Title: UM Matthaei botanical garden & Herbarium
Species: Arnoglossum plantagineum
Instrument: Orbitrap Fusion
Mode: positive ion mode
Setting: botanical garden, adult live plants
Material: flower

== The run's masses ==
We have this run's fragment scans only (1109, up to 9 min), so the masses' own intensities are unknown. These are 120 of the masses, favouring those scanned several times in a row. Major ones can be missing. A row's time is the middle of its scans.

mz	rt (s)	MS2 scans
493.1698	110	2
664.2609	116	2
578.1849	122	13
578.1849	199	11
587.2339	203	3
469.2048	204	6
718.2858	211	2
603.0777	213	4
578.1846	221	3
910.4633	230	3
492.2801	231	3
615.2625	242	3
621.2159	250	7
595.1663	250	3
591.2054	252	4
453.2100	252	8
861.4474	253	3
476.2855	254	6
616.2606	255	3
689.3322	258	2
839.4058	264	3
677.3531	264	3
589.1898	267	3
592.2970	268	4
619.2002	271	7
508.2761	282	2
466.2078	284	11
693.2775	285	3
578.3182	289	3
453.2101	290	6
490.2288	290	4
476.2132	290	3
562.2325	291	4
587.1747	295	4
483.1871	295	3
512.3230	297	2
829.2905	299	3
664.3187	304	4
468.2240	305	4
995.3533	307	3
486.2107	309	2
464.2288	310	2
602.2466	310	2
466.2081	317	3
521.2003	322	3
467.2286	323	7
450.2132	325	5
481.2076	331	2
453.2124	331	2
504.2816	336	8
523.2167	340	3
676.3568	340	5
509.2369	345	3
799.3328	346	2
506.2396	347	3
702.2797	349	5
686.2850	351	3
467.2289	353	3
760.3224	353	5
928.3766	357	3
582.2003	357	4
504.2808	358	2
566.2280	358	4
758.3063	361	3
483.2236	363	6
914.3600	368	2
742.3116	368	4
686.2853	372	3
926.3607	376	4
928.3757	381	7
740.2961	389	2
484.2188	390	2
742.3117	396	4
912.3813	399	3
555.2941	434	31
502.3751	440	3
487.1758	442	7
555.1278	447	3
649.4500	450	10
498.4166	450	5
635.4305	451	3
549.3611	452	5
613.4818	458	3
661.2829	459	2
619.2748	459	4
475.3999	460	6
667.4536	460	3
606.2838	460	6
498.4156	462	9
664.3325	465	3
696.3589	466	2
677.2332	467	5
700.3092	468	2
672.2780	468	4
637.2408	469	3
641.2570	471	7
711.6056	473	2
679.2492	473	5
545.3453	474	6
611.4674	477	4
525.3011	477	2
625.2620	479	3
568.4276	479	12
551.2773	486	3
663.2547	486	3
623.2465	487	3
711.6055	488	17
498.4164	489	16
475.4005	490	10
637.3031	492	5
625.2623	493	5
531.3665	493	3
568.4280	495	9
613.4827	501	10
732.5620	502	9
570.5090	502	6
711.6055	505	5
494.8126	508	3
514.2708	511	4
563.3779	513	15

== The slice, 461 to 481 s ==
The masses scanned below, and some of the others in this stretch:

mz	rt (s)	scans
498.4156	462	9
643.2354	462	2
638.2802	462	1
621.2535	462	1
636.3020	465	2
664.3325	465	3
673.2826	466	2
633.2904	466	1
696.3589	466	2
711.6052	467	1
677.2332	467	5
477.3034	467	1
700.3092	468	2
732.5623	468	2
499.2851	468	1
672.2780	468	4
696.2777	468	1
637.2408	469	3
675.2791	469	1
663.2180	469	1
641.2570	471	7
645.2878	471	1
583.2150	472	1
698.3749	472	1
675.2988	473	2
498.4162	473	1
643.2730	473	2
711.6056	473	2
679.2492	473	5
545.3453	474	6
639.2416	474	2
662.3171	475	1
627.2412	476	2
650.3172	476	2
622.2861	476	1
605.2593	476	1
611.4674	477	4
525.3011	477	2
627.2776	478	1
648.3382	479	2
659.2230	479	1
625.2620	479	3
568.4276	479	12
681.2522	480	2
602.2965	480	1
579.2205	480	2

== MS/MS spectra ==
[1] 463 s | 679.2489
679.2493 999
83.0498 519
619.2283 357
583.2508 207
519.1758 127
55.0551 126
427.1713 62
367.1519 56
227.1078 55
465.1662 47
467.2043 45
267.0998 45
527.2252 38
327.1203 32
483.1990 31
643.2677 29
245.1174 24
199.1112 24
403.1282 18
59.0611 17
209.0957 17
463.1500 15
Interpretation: Likely formula C32H45ClO12 ([M+Na]+, ion C32H45ClNaO12+). Estimated probability 0.86.
Annotated peaks: 55.0551: C4H7+; 83.0498: C5H7O+; 199.1112: C14H15O+; 227.1078: C15H15O2+; 245.1174: C15H17O3+; 619.2283: C30H41ClNaO10+ (loss of C2H4O2); 679.2493: C32H45ClNaO12+ precursor

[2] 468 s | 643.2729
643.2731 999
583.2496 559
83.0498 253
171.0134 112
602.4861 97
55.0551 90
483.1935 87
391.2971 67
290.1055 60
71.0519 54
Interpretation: Likely formula C32H44O12 ([M+Na]+, ion C32H44NaO12+). Estimated probability 0.95.
Annotated peaks: 55.0551: C4H7+; 83.0498: C5H7O+; 391.2971: C26H40NaO+; 583.2496: C30H40NaO10+ (loss of C2H4O2); 643.2731: C32H44NaO12+ precursor

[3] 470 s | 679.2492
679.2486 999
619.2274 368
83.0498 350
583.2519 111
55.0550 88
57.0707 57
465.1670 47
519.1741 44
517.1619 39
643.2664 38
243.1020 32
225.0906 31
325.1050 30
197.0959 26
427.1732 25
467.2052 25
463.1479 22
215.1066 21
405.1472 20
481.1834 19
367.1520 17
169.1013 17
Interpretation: Likely formula C32H45ClO12 ([M+Na]+, ion C32H45ClNaO12+). Estimated probability 0.84.
Annotated peaks: 55.0550: C4H7+; 57.0707: C4H9+; 83.0498: C5H7O+; 169.1013: C13H13+; 197.0959: C14H13O+; 215.1066: C14H15O2+; 225.0906: C15H13O2+; 243.1020: C15H15O3+; 405.1472: C22H26ClO5+; 463.1479: C22H29ClNaO7+; 517.1619: C25H31ClNaO8+ (loss of C7H14O4); 519.1741: C25H33ClNaO8+ (loss of C7H12O4); 619.2274: C30H41ClNaO10+ (loss of C2H4O2); 679.2486: C32H45ClNaO12+ precursor

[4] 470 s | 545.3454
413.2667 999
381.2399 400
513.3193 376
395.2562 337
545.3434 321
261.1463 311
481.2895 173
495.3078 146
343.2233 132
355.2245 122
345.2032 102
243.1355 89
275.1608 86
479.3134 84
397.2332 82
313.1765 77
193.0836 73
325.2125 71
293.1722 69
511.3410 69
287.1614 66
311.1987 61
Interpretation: Likely formula C30H50O7 ([M+Na]+, ion C30H50NaO7+). Estimated probability 0.74.
Annotated peaks: 193.0836: C9H14NaO3+; 243.1355: C14H20NaO2+; 261.1463: C14H22NaO3+; 275.1608: C15H24NaO3+; 287.1614: C16H24NaO3+; 293.1722: C15H26NaO4+; 311.1987: C19H28NaO2+; 313.1765: C18H26NaO3+; 325.2125: C20H30NaO2+; 343.2233: C20H32NaO3+; 345.2032: C19H30NaO4+; 355.2245: C21H32NaO3+ (loss of C9H18O4); 381.2399: C23H34NaO3+ (loss of C7H16O4); 395.2562: C24H36NaO3+ (loss of C6H14O4); 413.2667: C24H38NaO4+ (loss of C6H12O3); 513.3193: C29H46NaO6+ (loss of CH4O); 545.3434: C30H50NaO7+ precursor

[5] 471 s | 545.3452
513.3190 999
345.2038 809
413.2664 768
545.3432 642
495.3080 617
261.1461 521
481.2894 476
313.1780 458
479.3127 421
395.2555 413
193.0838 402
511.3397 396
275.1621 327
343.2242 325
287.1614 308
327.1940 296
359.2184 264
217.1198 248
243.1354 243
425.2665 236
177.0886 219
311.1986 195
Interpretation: Likely formula C30H50O7 ([M+Na]+, ion C30H50NaO7+). Estimated probability 0.77.
Annotated peaks: 177.0886: C9H14NaO2+; 193.0838: C9H14NaO3+; 217.1198: C12H18NaO2+; 243.1354: C14H20NaO2+; 261.1461: C14H22NaO3+; 275.1621: C15H24NaO3+; 287.1614: C16H24NaO3+; 311.1986: C19H28NaO2+; 313.1780: C18H26NaO3+; 327.1940: C19H28NaO3+; 343.2242: C20H32NaO3+; 345.2038: C19H30NaO4+; 359.2184: C20H32NaO4+ (loss of C10H18O3); 395.2555: C24H36NaO3+ (loss of C6H14O4); 413.2664: C24H38NaO4+ (loss of C6H12O3); 425.2665: C25H38NaO4+ (loss of C5H12O3); 513.3190: C29H46NaO6+ (loss of CH4O); 545.3432: C30H50NaO7+ precursor

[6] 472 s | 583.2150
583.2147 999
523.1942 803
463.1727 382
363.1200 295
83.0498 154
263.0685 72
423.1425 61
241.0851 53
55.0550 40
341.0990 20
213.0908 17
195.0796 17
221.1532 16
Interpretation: Likely formula C29H36O11 ([M+Na]+, ion C29H36NaO11+). Estimated probability 0.99.
Annotated peaks: 55.0550: C4H7+; 83.0498: C5H7O+; 241.0851: C15H13O3+; 263.0685: C15H12NaO3+; 363.1200: C20H20NaO5+; 463.1727: C25H28NaO7+ (loss of C4H8O4); 523.1942: C27H32NaO9+ (loss of C2H4O2); 583.2147: C29H36NaO11+ precursor

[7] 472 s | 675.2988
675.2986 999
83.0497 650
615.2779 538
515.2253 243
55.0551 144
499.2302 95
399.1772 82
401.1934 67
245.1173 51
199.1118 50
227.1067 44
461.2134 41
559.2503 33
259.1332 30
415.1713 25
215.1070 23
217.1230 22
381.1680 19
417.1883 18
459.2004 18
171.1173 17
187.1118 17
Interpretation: Likely formula C33H48O13 ([M+Na]+, ion C33H48NaO13+). Estimated probability 0.95. Class: Prenol lipids.
Annotated peaks: 55.0551: C4H7+; 83.0497: C5H7O+; 199.1118: C14H15O+; 227.1067: C15H15O2+; 245.1173: C15H17O3+; 259.1332: C16H19O3+; 399.1772: C21H28NaO6+; 401.1934: C21H30NaO6+; 461.2134: C23H34NaO8+; 499.2302: C26H36NaO8+ (loss of C7H12O5); 515.2253: C26H36NaO9+ (loss of C7H12O4); 559.2503: C28H40NaO10+ (loss of C5H8O3); 615.2779: C31H44NaO11+ (loss of C2H4O2); 675.2986: C33H48NaO13+ precursor

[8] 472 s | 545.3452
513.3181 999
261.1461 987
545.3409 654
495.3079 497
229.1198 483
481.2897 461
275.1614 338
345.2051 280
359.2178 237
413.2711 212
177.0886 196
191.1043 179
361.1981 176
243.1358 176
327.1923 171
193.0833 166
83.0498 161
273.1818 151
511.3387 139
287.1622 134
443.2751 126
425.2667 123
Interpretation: Losses from the precursor: CH4O to 513.3181. By mass alone: 83.0498 C5H7O+.

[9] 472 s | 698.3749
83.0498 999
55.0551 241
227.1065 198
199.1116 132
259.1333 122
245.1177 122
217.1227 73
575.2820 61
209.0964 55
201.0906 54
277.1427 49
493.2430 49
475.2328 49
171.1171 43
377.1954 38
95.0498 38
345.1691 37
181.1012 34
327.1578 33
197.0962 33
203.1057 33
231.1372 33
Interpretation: Best ion formula, uncertain: C35H56NO13+. Estimated probability 0.58.
Annotated peaks: 55.0551: C4H7+; 83.0498: C5H7O+; 171.1171: C13H15+; 199.1116: C14H15O+; 201.0906: C13H13O2+; 209.0964: C15H13O+; 217.1227: C14H17O2+; 227.1065: C15H15O2+; 245.1177: C15H17O3+; 259.1333: C16H19O3+; 277.1427: C16H21O4+; 475.2328: C26H35O8+; 493.2430: C26H37O9+
Structure candidates for C35H52O13 [M+NH4]+, most likely first: CC=C(C)C(=O)OC1C(C)=C2C(C1OC(=O)CCCCC)C(C)(OC(C)=O)CC(OC(=O)CCC)C1(O)C2OC2OC(OCC)OC21C 15%; CC=C(C)C(=O)OC1C(C)OC(OC(C)(C)C2(O)CCC3(C)CCC(O)C(COC(C)=O)=C3C2O)C(OC(=O)C(C)=CC)C1OC(C)=O 3%; not listed 82%

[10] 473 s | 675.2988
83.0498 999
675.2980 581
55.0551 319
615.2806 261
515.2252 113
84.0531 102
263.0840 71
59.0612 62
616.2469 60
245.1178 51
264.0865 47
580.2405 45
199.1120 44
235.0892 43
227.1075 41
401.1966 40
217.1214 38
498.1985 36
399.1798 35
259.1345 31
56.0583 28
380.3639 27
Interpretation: Likely formula C33H48O13 ([M+Na]+, ion C33H48NaO13+). Estimated probability 0.95. Class: Prenol lipids.
Annotated peaks: 55.0551: C4H7+; 83.0498: C5H7O+; 199.1120: C14H15O+; 227.1075: C15H15O2+; 245.1178: C15H17O3+; 401.1966: C23H29O6+; 515.2252: C26H36NaO9+ (loss of C7H12O4); 675.2980: C33H48NaO13+ precursor

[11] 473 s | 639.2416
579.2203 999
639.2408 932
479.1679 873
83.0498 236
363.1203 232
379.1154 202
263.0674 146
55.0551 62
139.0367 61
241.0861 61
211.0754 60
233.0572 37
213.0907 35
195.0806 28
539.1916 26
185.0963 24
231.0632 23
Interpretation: Likely formula C32H40O12 ([M+Na]+, ion C32H40NaO12+). Estimated probability 0.99.
Annotated peaks: 55.0551: C4H7+; 83.0498: C5H7O+; 139.0367: C5H8NaO3+; 211.0754: C14H11O2+; 241.0861: C15H13O3+; 263.0674: C15H12NaO3+; 363.1203: C20H20NaO5+; 379.1154: C20H20NaO6+; 479.1679: C25H28NaO8+ (loss of C7H12O4); 579.2203: C30H36NaO10+ (loss of C2H4O2); 639.2408: C32H40NaO12+ precursor

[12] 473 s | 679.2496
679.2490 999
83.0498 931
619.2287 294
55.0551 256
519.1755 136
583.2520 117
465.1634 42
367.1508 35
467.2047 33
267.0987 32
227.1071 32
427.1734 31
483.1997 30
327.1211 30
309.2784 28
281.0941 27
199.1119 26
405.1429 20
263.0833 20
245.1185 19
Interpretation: Likely formula C32H45ClO12 ([M+Na]+, ion C32H45ClNaO12+). Estimated probability 0.87.
Annotated peaks: 55.0551: C4H7+; 83.0498: C5H7O+; 465.1634: C22H31ClNaO7+; 519.1755: C25H33ClNaO8+ (loss of C7H12O4); 619.2287: C30H41ClNaO10+ (loss of C2H4O2); 679.2490: C32H45ClNaO12+ precursor

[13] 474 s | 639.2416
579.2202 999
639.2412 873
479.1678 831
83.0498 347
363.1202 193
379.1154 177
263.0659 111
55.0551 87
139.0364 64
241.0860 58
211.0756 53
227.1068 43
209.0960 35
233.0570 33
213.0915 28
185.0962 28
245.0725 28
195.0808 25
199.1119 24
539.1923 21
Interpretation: Likely formula C32H40O12 ([M+Na]+, ion C32H40NaO12+). Estimated probability 0.99.
Annotated peaks: 55.0551: C4H7+; 83.0498: C5H7O+; 139.0364: C5H8NaO3+; 211.0756: C14H11O2+; 227.1068: C15H15O2+; 241.0860: C15H13O3+; 363.1202: C20H20NaO5+; 379.1154: C20H20NaO6+; 479.1678: C25H28NaO8+ (loss of C7H12O4); 579.2202: C30H36NaO10+ (loss of C2H4O2); 639.2412: C32H40NaO12+ precursor

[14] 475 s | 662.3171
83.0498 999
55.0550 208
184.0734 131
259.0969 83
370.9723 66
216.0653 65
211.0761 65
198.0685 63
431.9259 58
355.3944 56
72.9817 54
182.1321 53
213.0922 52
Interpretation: Likely formula C34H44O12 ([M+NH4]+, ion C34H48NO12+). Estimated probability 0.94.
Annotated peaks: 55.0550: C4H7+; 83.0498: C5H7O+; 211.0761: C14H11O2+; 213.0922: C14H13O2+; 216.0653: C12H10NO3+; 259.0969: C15H15O4+

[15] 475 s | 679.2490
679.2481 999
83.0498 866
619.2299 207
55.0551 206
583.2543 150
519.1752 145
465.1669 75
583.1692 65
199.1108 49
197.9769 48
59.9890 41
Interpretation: Likely formula C32H45ClO12 ([M+Na]+, ion C32H45ClNaO12+). Estimated probability 0.86.
Annotated peaks: 55.0551: C4H7+; 83.0498: C5H7O+; 519.1752: C25H33ClNaO8+ (loss of C7H12O4); 679.2481: C32H45ClNaO12+ precursor

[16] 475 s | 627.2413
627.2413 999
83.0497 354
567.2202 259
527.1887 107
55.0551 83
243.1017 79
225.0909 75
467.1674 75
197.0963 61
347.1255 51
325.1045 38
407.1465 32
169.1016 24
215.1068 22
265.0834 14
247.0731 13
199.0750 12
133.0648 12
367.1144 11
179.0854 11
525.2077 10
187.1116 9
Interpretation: Likely formula C31H40O12 ([M+Na]+, ion C31H40NaO12+). Estimated probability 0.98.
Annotated peaks: 55.0551: C4H7+; 83.0497: C5H7O+; 169.1016: C13H13+; 197.0963: C14H13O+; 215.1068: C14H15O2+; 225.0909: C15H13O2+; 243.1017: C15H15O3+; 265.0834: C15H14NaO3+; 325.1045: C17H18NaO5+; 347.1255: C20H20NaO4+; 407.1465: C22H24NaO6+; 467.1674: C24H28NaO8+ (loss of C7H12O4); 527.1887: C26H32NaO10+ (loss of C5H8O2); 567.2202: C29H36NaO10+ (loss of C2H4O2); 627.2413: C31H40NaO12+ precursor

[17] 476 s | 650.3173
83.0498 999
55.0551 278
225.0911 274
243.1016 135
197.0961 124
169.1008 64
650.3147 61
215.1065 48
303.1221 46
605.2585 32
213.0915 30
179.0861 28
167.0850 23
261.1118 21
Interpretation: Likely formula C33H44O12 ([M+NH4]+, ion C33H48NO12+). Estimated probability 0.90.
Annotated peaks: 55.0551: C4H7+; 83.0498: C5H7O+; 169.1008: C13H13+; 197.0961: C14H13O+; 215.1065: C14H15O2+; 225.0911: C15H13O2+; 243.1016: C15H15O3+; 303.1221: C17H19O5+; 650.3147: C33H48NO12+ precursor

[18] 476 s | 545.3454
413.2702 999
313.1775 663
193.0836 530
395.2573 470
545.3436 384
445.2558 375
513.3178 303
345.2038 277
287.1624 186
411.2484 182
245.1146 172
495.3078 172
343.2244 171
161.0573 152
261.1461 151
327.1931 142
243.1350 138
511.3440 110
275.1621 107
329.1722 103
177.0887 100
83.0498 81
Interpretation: Likely formula C30H50O7 ([M+Na]+, ion C30H50NaO7+). This scan alone may not settle the call. Estimated probability 0.71.
Annotated peaks: 83.0498: C5H7O+; 161.0573: C8H10NaO2+; 177.0887: C9H14NaO2+; 193.0836: C9H14NaO3+; 243.1350: C14H20NaO2+; 245.1146: C13H18NaO3+; 261.1461: C14H22NaO3+; 275.1621: C15H24NaO3+; 287.1624: C16H24NaO3+; 313.1775: C18H26NaO3+; 327.1931: C19H28NaO3+; 329.1722: C18H26NaO4+; 343.2244: C20H32NaO3+; 345.2038: C19H30NaO4+; 395.2573: C24H36NaO3+ (loss of C6H14O4); 445.2558: C24H38NaO6+ (loss of C6H12O); 513.3178: C29H46NaO6+ (loss of CH4O); 545.3436: C30H50NaO7+ precursor

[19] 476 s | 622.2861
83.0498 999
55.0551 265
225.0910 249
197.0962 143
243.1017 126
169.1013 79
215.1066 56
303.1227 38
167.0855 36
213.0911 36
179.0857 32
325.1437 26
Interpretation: Comes out with scan 16, and the two masses fit one molecule, C31H40O12, as [M+Na]+ there and [M+NH4]+ here. That would make the ion C31H44NO12+.
Annotated peaks: 55.0551: C4H7+; 83.0498: C5H7O+; 169.1013: C13H13+; 197.0962: C14H13O+; 215.1066: C14H15O2+; 225.0910: C15H13O2+; 243.1017: C15H15O3+

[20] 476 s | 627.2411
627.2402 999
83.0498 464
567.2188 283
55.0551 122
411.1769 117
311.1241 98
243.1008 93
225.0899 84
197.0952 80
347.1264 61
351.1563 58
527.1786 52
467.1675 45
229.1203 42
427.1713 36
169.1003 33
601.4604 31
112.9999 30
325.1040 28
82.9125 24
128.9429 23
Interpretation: Likely formula C31H40O12 ([M+Na]+, ion C31H40NaO12+). Estimated probability 0.95.
Annotated peaks: 55.0551: C4H7+; 83.0498: C5H7O+; 225.0899: C13H14NaO2+; 229.1203: C13H18NaO2+; 243.1008: C15H15O3+; 311.1241: C17H20NaO4+; 325.1040: C17H18NaO5+; 351.1563: C20H24NaO4+; 411.1769: C22H28NaO6+; 427.1713: C22H28NaO7+; 467.1675: C24H28NaO8+ (loss of C7H12O4); 567.2188: C29H36NaO10+ (loss of C2H4O2); 627.2402: C31H40NaO12+ precursor

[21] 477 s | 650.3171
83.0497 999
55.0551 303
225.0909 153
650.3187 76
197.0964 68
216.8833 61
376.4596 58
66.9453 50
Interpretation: Likely formula C33H44O12 ([M+NH4]+, ion C33H48NO12+). Estimated probability 0.92.
Annotated peaks: 55.0551: C4H7+; 83.0497: C5H7O+; 197.0964: C14H13O+; 225.0909: C15H13O2+; 650.3187: C33H48NO12+ precursor

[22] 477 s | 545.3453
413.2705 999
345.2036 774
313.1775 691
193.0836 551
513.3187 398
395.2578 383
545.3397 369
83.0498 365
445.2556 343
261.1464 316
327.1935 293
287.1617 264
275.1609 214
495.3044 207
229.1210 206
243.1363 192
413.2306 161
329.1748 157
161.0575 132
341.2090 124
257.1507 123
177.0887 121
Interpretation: Best ion formula, uncertain: C30H50NaO7+. This scan alone may not settle the call. Estimated probability 0.73.
Annotated peaks: 83.0498: C5H7O+; 161.0575: C8H10NaO2+; 177.0887: C9H14NaO2+; 193.0836: C9H14NaO3+; 229.1210: C13H18NaO2+; 243.1363: C14H20NaO2+; 257.1507: C15H22NaO2+; 261.1464: C14H22NaO3+; 275.1609: C15H24NaO3+; 287.1617: C16H24NaO3+; 313.1775: C18H26NaO3+; 327.1935: C19H28NaO3+; 341.2090: C20H30NaO3+; 345.2036: C19H30NaO4+; 395.2578: C24H36NaO3+ (loss of C6H14O4); 413.2306: C23H34NaO5+ (loss of C7H16O2); 445.2556: C24H38NaO6+ (loss of C6H12O); 513.3187: C29H46NaO6+ (loss of CH4O); 545.3397: C30H50NaO7+ precursor

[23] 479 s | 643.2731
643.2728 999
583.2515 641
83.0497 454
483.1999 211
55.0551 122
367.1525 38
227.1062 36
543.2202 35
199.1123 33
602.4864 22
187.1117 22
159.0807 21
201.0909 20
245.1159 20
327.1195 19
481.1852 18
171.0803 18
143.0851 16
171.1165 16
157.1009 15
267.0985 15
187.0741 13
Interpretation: Likely formula C32H44O12 ([M+Na]+, ion C32H44NaO12+). Estimated probability 0.98.
Annotated peaks: 55.0551: C4H7+; 83.0497: C5H7O+; 199.1123: C14H15O+; 227.1062: C15H15O2+; 583.2515: C30H40NaO10+ (loss of C2H4O2); 643.2728: C32H44NaO12+ precursor

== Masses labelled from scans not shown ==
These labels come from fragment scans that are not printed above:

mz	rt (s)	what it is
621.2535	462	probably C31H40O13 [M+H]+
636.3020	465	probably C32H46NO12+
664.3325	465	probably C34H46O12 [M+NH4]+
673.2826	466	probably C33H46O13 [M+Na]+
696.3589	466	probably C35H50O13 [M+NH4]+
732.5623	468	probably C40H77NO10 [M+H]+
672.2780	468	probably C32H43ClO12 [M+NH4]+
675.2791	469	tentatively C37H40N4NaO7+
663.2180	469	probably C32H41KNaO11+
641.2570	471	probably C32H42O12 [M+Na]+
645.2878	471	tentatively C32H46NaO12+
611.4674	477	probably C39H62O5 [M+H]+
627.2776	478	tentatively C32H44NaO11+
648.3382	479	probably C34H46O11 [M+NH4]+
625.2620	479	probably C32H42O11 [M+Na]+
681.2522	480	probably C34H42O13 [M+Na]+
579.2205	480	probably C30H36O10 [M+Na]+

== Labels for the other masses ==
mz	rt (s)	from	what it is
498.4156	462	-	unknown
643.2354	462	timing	probably [M+Na]+ of the molecule that gives 621.2535 (C31H40O13)
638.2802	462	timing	probably [M+NH4]+ of the molecule that gives 621.2535 (C31H40O13)
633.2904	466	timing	probably [M+H-H2O]+ of the molecule that gives 673.2826 (C33H46O13)
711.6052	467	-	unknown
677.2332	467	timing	probably [M+Na]+ of the molecule that gives 672.2780 (C32H43ClO12)
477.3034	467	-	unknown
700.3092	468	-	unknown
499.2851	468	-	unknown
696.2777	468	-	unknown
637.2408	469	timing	probably [M+H-H2O]+ of the molecule that gives 672.2780 (C32H43ClO12)
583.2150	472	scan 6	probably C29H36O11 [M+Na]+
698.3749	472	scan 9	tentatively C35H56NO13+
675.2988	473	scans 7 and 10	probably C33H48O13 [M+Na]+
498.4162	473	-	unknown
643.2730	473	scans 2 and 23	probably C32H44O12 [M+Na]+
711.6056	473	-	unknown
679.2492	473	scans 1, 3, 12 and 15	probably C32H45ClO12 [M+Na]+
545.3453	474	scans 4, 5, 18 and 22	probably C30H50O7 [M+Na]+
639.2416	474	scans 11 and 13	probably C32H40O12 [M+Na]+
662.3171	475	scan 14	probably C34H44O12 [M+NH4]+
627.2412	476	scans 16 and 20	probably C31H40O12 [M+Na]+
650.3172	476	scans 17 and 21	probably C33H44O12 [M+NH4]+
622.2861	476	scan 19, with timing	probably [M+NH4]+ of the molecule that gives 627.2412 (C31H40O12)
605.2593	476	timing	probably [M+H]+ of the molecule that gives 627.2412 (C31H40O12)
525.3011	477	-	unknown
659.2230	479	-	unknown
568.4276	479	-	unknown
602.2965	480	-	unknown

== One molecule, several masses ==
- At 462 s, 3 masses probably come from one molecule, C31H40O13: 621.2535 [M+H]+, 643.2354 [M+Na]+ and 638.2802 [M+NH4]+.
- At 466 s, 2 masses probably come from one molecule, C33H46O13: 673.2826 [M+Na]+ and 633.2904 [M+H-H2O]+.
- At 468 s, 3 masses probably come from one molecule, C32H43ClO12: 672.2780 [M+NH4]+, 677.2332 [M+Na]+ and 637.2408 [M+H-H2O]+.
- At 476 s, 3 masses probably come from one molecule, C31H40O12: 627.2412 [M+Na]+, 605.2593 [M+H]+ and 622.2861 [M+NH4]+.